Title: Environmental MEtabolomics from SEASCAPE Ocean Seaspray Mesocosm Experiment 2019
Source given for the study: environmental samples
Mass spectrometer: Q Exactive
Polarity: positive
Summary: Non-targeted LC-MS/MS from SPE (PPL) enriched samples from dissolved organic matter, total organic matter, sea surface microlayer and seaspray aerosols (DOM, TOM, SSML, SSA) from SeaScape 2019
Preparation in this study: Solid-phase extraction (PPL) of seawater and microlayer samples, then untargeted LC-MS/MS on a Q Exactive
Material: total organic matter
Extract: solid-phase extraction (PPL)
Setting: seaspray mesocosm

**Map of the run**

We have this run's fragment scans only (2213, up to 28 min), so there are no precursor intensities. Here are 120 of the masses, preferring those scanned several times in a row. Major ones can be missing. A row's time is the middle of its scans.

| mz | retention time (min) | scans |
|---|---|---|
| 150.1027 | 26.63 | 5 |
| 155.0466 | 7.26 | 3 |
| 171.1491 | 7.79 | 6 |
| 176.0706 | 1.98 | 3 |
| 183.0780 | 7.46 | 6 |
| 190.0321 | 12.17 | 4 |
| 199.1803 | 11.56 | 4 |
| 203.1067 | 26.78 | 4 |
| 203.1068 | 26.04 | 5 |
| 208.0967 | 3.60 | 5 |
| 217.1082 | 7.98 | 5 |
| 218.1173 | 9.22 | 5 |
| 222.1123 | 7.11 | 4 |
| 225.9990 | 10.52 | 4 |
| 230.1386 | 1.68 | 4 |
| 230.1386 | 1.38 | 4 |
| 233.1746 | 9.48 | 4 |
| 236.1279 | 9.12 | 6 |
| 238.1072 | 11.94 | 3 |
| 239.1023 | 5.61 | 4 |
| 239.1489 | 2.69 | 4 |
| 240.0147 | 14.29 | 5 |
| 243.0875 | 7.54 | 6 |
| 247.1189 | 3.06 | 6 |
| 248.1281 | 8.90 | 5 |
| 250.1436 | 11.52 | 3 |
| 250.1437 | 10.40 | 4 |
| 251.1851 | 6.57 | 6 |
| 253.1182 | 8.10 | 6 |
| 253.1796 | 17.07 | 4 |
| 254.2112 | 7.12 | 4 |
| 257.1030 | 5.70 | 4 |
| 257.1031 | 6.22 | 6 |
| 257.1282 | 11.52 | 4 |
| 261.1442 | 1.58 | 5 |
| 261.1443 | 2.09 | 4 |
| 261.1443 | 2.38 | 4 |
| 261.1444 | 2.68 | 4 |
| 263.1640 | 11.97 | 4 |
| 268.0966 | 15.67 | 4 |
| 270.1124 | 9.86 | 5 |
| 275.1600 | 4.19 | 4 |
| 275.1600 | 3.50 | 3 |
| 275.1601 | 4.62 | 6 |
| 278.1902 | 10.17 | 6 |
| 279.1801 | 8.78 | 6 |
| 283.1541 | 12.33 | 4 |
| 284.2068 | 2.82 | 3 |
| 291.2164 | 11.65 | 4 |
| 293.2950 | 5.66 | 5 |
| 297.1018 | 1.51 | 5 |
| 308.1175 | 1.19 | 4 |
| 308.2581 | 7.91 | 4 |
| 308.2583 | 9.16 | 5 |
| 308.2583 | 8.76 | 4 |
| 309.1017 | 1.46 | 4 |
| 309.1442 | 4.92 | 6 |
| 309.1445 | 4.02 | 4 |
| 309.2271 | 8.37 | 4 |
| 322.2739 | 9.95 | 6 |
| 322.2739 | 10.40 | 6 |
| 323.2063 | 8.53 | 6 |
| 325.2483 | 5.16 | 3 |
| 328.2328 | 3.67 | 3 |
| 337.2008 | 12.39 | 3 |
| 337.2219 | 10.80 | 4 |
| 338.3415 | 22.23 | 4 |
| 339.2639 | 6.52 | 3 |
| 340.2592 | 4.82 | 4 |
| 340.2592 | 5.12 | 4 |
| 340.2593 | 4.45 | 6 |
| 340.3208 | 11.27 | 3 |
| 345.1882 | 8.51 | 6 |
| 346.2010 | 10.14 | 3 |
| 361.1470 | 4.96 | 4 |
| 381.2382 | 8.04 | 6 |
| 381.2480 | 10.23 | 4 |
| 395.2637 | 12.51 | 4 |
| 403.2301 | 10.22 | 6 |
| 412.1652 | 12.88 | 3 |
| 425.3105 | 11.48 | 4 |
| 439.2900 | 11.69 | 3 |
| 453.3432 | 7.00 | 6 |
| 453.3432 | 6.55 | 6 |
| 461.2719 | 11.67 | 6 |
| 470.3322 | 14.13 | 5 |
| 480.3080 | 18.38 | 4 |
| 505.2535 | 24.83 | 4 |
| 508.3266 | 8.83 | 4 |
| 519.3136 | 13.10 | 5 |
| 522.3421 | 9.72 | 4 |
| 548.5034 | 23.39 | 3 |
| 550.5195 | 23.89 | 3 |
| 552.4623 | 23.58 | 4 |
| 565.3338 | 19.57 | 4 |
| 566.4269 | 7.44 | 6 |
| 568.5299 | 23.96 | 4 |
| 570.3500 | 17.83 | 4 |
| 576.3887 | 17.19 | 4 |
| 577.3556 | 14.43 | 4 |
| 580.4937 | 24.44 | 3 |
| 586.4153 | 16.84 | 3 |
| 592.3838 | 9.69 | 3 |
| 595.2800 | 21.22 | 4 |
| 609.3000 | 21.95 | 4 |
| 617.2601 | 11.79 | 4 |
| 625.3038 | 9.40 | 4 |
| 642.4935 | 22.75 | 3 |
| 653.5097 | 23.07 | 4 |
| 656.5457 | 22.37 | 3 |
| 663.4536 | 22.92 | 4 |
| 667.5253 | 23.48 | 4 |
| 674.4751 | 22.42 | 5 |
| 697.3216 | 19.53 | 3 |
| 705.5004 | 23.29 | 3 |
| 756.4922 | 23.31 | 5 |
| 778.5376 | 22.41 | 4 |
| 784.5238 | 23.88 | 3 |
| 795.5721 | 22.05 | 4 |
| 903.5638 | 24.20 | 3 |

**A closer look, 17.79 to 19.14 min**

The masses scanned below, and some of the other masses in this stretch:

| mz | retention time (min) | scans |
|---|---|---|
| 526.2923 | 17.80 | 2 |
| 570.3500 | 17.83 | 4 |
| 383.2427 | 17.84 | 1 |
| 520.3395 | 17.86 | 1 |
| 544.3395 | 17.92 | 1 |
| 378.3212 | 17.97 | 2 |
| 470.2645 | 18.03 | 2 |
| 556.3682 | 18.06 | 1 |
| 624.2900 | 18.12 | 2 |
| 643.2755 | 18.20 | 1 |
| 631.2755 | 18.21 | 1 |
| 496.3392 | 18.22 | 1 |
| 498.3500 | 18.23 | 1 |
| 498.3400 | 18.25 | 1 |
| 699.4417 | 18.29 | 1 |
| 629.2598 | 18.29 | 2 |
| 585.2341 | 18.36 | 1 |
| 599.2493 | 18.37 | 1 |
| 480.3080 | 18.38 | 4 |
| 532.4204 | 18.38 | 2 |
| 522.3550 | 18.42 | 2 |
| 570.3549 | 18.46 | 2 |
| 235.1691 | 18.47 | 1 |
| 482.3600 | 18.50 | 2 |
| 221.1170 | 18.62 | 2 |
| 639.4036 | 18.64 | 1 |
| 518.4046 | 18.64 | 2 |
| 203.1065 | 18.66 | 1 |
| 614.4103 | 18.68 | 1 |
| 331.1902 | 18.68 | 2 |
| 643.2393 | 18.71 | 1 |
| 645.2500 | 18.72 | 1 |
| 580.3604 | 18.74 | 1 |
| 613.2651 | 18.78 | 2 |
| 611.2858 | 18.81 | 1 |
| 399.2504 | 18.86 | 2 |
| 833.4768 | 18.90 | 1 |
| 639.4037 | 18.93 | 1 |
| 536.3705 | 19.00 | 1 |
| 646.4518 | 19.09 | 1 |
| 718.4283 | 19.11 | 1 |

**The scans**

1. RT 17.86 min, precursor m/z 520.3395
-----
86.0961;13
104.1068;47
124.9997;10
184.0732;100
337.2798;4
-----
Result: Lipid: LPC 18:2 (C26H50NO7P, [M+H]+).
Assigned peaks:
  184.0732 C5H15NO4P+
  124.9997 C2H6O4P+
  104.1068 C5H14NO+
  86.0961 C5H12N+

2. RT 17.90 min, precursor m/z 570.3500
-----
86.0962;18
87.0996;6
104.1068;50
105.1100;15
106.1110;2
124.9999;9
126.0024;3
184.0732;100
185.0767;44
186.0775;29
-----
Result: Low-mass fragments fit 104.1068 C5H14NO+, 86.0962 C5H12N+.

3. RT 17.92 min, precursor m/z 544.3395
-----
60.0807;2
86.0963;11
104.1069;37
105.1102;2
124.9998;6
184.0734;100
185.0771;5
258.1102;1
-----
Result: LPC 20:4, C28H50NO7P, [M+H]+; lysophosphatidylcholine by its class-specific fragments.
Assigned peaks:
  184.0734 C5H15NO4P+
  124.9998 C2H6O4P+
  104.1069 C5H14NO+
  86.0963 C5H12N+

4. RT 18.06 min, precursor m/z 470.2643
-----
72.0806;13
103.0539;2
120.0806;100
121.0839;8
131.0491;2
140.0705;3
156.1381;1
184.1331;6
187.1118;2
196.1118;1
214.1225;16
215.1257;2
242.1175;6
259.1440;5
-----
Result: Ion formula probably C26H36N3O5+.
Assigned peaks:
  259.1440 C15H19N2O2+
  242.1175 C15H16NO2+
  214.1225 C14H16NO+
  184.1331 C10H18NO2+
  120.0806 C8H10N+
  72.0806 C4H10N+

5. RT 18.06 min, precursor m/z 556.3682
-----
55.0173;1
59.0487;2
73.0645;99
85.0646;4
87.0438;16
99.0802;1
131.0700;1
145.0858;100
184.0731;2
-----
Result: Likely formula C26H50O11 ([M+NH4]+, ion C26H54NO11+).
Assigned peaks:
  145.0858 C7H13O3+
  87.0438 C4H7O2+
  73.0645 C4H9O+

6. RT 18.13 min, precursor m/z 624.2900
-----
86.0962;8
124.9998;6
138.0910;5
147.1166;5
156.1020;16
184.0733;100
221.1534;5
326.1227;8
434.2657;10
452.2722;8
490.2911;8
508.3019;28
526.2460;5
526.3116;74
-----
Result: Low-mass fragments fit 156.1020 C8H14NO2+, 86.0962 C5H12N+.

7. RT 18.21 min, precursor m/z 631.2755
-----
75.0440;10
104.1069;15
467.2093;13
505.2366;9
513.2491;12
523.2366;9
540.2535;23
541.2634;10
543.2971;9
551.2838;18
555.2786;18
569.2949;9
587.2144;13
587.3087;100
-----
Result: Low-mass fragments fit 104.1069 C5H14NO+, 75.0440 C3H7O2+.

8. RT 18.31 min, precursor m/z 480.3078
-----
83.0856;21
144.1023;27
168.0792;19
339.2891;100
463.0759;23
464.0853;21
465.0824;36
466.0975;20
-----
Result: Level 3: LPE 18:1 | C23H46NO7P | [M+H]+.
Assigned peaks:
  339.2891 C21H39O3+
  168.0792 C5H15NO3P+
  144.1023 C7H14NO2+
  83.0856 C6H11+

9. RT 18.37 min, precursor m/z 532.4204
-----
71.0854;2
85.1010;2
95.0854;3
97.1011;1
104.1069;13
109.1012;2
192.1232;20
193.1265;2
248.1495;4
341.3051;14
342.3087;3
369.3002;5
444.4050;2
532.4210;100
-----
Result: Ion formula probably C29H58NO7+. This spectrum alone may not be enough to confirm it.
Assigned peaks:
  532.4210 C29H58NO7+ (precursor)
  444.4050 C26H54NO4+
  369.3002 C22H41O4+
  341.3051 C21H41O3+
  248.1495 C11H22NO5+
  192.1232 C8H18NO4+
  109.1012 C8H13+
  97.1011 C7H13+
  95.0854 C7H11+
  85.1010 C6H13+
  71.0854 C5H11+

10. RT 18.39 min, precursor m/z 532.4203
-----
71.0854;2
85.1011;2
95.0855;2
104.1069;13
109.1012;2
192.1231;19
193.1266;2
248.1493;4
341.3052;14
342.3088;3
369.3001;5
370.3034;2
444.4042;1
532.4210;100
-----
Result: Ion formula probably C29H58NO7+. This spectrum alone may not be enough to confirm it.
Assigned peaks:
  532.4210 C29H58NO7+ (precursor)
  444.4042 C26H54NO4+
  369.3001 C22H41O4+
  341.3052 C21H41O3+
  248.1493 C11H22NO5+
  192.1231 C8H18NO4+
  109.1012 C8H13+
  95.0855 C7H11+
  85.1011 C6H13+
  71.0854 C5H11+

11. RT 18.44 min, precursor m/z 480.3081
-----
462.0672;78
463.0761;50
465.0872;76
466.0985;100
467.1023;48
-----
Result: Ion formula C23H47NO7P+; adduct and structure open. A better scan would help confirm this.

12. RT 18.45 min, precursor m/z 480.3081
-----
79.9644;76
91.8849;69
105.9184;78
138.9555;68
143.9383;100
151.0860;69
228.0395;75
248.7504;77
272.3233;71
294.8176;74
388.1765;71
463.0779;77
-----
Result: Ion formula C23H47NO7P+; adduct and structure open. A better scan would help confirm this.

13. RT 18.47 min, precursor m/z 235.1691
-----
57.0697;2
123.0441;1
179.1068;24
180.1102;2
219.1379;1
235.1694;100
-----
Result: 3,5-Ditert-butyl-4-hydroxybenzaldehyde, CC(C)(C)c1cc(C=O)cc(C(C)(C)C)c1O; C15H22O2, [M+H]+. No standard was run.
Assigned peaks:
  235.1694 C15H23O2+ (precursor)
  179.1068 C11H15O2+ (*c1cc(C=O)cc(C(C)(C)C)c1O)
  57.0697 C4H9+ (*C(C)(C)C)
Candidates for C15H22O2 [M+H]+, with the chance of each:
  3,5-Ditert-butyl-4-hydroxybenzaldehyde, CC(C)(C)c1cc(C=O)cc(C(C)(C)C)c1O (0.91)
  3,5-Di-tert-butylsalicylaldehyde, CC(C)(C)c1cc(C=O)c(O)c(C(C)(C)C)c1 (0.05)
  not listed (0.04)

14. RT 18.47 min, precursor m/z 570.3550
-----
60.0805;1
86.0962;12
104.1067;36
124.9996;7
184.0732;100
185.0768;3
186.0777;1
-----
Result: Level 3: LPC 22:5 | C30H52NO7P | [M+H]+. Double-bond position and branching are not determined.
Assigned peaks:
  184.0732 C5H15NO4P+
  124.9996 C2H6O4P+
  104.1067 C5H14NO+
  86.0962 C5H12N+

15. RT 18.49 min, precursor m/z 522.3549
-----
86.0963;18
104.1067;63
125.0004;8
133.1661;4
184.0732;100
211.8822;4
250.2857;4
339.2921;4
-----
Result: Fragments are those of a lysophosphatidylcholine. Mass fits LPC 18:1, C26H52NO7P, as [M+H]+. The chain is known only by its carbons and double bonds.
Assigned peaks:
  184.0732 C5H15NO4P+
  125.0004 C2H6O4P+
  104.1067 C5H14NO+
  86.0963 C5H12N+

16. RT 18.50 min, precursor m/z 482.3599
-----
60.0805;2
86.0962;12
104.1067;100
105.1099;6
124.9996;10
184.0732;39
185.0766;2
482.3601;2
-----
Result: [M+H]+ of LPC O-16:0, C24H52NO6P; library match, given at the level the spectrum supports. Compound class: ether lysophosphatidylcholine.
Assigned peaks:
  482.3601 C24H53NO6P+ (precursor)
  184.0732 C5H15NO4P+
  124.9996 C2H6O4P+
  104.1067 C5H14NO+
  86.0962 C5H12N+
  60.0805 C3H10N+

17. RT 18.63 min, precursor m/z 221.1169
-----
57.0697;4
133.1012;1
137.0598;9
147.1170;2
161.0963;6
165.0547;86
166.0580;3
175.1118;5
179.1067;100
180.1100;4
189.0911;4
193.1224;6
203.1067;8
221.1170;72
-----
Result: Ion formula C13H17O3+; adduct and structure open.
Assigned peaks:
  221.1170 C13H17O3+ (precursor)
  203.1067 C13H15O2+
  193.1224 C12H17O2+
  189.0911 C12H13O2+
  179.1067 C11H15O2+
  175.1118 C12H15O+
  165.0547 C9H9O3+
  161.0963 C11H13O+
  137.0598 C8H9O2+
  57.0697 C4H9+

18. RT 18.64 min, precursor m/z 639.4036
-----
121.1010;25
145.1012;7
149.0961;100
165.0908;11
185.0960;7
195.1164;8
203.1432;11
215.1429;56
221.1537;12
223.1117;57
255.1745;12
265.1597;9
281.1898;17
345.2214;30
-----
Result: Ion formula probably C42H55O5+.
Assigned peaks:
  345.2214 C25H29O+
  281.1898 C20H25O+
  255.1745 C18H23O+
  223.1117 C16H15O+
  221.1537 C14H21O2+
  215.1429 C15H19O+
  203.1432 C14H19O+
  195.1164 C15H15+
  185.0960 C13H13O+
  165.0908 C10H13O2+
  149.0961 C10H13O+
  145.1012 C11H13+
  121.1010 C9H13+

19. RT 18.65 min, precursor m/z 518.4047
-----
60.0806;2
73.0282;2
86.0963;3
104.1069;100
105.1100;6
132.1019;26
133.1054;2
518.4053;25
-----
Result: [M+H]+ of C28H55NO7; a weak lead is LDGCC 18:0, CCCCCCCCCCCCCCCCCC(=O)OCC(O)COC(OCC[N+](C)(C)C)C(=O)[O-] or something close to it.
Assigned peaks:
  518.4053 C28H56NO7+ (precursor)
  132.1019 C6H14NO2+
  104.1069 C5H14NO+

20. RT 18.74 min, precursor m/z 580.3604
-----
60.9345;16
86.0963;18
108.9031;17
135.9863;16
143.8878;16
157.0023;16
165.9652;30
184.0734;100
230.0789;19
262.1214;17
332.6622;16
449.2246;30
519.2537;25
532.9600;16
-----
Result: Ion formula C28H55NO9P+; adduct and structure open. A better scan would help confirm this.

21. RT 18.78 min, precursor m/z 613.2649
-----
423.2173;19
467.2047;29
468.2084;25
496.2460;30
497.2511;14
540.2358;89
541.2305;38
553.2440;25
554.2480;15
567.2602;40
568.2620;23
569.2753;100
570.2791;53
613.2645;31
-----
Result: Likely formula C34H36N4O7 ([M+H]+, ion C34H37N4O7+). Class: Tetrapyrroles and derivatives.
Assigned peaks:
  613.2645 C34H37N4O7+ (precursor)
  569.2753 C33H37N4O5+
  567.2602 C33H35N4O5+
  553.2440 C32H33N4O5+
  540.2358 C31H32N4O5+•
  467.2047 C25H29N3O6+•
Candidates for C34H36N4O7 [M+H]+, with the chance of each:
  COC(=O)CCC1=C(C)C2=NC1=CC1=NC(=CC3=C(O)C(C)(C(=O)O)C(=CC4=NC(=C2)C(C)=C4C)N3)C(C)=C1CCC(=O)OC (in silico) (0.06)
  CCC1=C(C)C2=CC3=NC(=C(C)C3=C(C)O)C=C3NC(=C(CC(=O)O)C4=NC(=CC1=N2)C(C)=C4C(=O)O)C(CCC(=O)O)C3C (in silico) (0.04)
  not listed (0.90)

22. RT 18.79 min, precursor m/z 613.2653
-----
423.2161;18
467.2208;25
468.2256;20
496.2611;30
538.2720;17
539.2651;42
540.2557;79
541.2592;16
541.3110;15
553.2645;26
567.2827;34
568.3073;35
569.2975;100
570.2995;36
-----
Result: Ion formula probably C34H37N4O7+. A better scan would help confirm this.

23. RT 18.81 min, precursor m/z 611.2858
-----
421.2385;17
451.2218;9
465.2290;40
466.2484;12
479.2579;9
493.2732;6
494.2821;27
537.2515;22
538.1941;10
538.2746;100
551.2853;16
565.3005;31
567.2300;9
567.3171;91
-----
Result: Ion formula C35H39N4O6+; adduct and structure open. A better scan would help confirm this.

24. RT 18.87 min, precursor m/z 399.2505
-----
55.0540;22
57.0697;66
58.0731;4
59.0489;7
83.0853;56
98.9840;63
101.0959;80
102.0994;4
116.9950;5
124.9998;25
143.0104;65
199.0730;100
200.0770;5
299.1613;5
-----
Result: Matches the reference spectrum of Tri(butoxyethyl)phosphate. Formula C18H39O7P, ion [M+H]+, structure CCCCOCCOP(=O)(OCCOCCCC)OCCOCCCC.
Assigned peaks:
  299.1613 C12H28O6P+
  199.0730 C6H16O5P+
  143.0104 C2H8O5P+
  124.9998 C2H6O4P+
  101.0959 C6H13O+
  98.9840 H4O4P+
  83.0853 C6H11+
  59.0489 C3H7O+
  57.0697 C4H9+
  55.0540 C4H7+

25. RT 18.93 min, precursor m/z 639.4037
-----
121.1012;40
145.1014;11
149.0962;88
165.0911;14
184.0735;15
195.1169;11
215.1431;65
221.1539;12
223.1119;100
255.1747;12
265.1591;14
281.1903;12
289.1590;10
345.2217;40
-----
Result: Ion formula probably C42H55O5+.
Assigned peaks:
  345.2217 C25H29O+
  289.1590 C21H21O+
  281.1903 C20H25O+
  265.1591 C19H21O+
  255.1747 C18H23O+
  223.1119 C16H15O+
  221.1539 C14H21O2+
  215.1431 C15H19O+
  195.1169 C15H15+
  165.0911 C10H13O2+
  149.0962 C10H13O+
  145.1014 C11H13+
  121.1012 C9H13+

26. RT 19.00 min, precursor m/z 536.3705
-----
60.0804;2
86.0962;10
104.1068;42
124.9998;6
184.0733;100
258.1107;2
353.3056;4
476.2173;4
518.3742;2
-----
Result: Lipid: LPC 19:1 (C27H54NO7P, [M+H]+). Double-bond position and branching are not determined.
Assigned peaks:
  184.0733 C5H15NO4P+
  124.9998 C2H6O4P+
  104.1068 C5H14NO+
  86.0962 C5H12N+

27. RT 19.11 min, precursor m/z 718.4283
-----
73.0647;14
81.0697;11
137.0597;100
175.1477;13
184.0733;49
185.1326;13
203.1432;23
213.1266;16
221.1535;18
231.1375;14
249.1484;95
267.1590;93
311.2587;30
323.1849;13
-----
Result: Tentative formulas, best first: C36H65NO11P+, score 0.76. Under C36H65NO11P+: assigned ions: 323.1849 C18H27O5+, 311.2587 C19H35O3+, 267.1590 C15H23O4+, 249.1484 C15H21O3+, 231.1375 C15H19O2+, 221.1535 C14H21O2+, 213.1266 C15H17O+, 203.1432 C14H19O+, 185.1326 C14H17+, 184.0733 C5H15NO4P+, 175.1477 C13H19+, 137.0597 C8H9O2+, 81.0697 C6H9+, 73.0647 C4H9O+.

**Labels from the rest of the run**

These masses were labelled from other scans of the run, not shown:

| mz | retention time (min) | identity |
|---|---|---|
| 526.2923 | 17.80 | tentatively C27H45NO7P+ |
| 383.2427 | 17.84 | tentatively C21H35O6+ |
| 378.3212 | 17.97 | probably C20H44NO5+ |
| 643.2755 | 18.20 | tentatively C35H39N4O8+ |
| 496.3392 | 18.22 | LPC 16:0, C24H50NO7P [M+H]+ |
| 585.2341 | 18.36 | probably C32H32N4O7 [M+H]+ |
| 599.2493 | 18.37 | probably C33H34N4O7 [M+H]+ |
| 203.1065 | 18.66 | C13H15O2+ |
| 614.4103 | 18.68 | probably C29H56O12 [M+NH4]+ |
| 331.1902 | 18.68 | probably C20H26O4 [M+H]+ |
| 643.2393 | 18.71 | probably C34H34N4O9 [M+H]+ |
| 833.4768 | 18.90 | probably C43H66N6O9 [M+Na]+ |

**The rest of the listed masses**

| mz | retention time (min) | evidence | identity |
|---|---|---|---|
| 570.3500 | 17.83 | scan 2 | unknown |
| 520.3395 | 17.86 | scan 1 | LPC 18:2, C26H50NO7P [M+H]+ |
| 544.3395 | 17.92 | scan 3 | LPC 20:4, C28H50NO7P [M+H]+ |
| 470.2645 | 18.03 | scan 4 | tentatively C26H36N3O5+ |
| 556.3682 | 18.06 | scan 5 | probably C26H50O11 [M+NH4]+ |
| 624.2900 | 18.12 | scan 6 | unknown |
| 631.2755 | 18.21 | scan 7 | unknown |
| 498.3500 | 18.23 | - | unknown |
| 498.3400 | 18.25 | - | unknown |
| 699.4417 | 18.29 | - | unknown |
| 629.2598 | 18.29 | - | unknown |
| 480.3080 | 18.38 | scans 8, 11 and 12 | LPE 18:1, C23H46NO7P [M+H]+ |
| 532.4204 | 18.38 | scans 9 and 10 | tentatively C29H58NO7+ |
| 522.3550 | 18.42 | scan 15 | LPC 18:1, C26H52NO7P [M+H]+ |
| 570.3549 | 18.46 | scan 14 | LPC 22:5, C30H52NO7P [M+H]+ |
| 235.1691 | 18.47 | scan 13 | 3,5-Ditert-butyl-4-hydroxybenzaldehyde, C15H22O2 [M+H]+, usually a lab contaminant |
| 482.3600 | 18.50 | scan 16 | putatively LPC O-16:0, C24H52NO6P [M+H]+ |
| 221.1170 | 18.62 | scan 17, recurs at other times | C13H17O3+ (perhaps background, or a peak's tail) |
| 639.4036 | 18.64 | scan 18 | tentatively C42H55O5+ |
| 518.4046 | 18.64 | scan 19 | tentatively LDGCC 18:0 or an isomer, C28H55NO7 [M+H]+ |
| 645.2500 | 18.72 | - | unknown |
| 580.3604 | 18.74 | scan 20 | probably C28H55NO9P+ |
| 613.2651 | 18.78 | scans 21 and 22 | probably C34H36N4O7 [M+H]+ |
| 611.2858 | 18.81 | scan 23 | probably C35H39N4O6+ |
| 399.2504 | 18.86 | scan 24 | putatively Tri(butoxyethyl)phosphate, C18H39O7P [M+H]+, usually a lab contaminant |
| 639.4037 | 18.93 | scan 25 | tentatively C42H55O5+ |
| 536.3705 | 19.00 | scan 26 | LPC 19:1, C27H54NO7P [M+H]+ |
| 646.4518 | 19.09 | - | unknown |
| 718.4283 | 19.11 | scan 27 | unknown |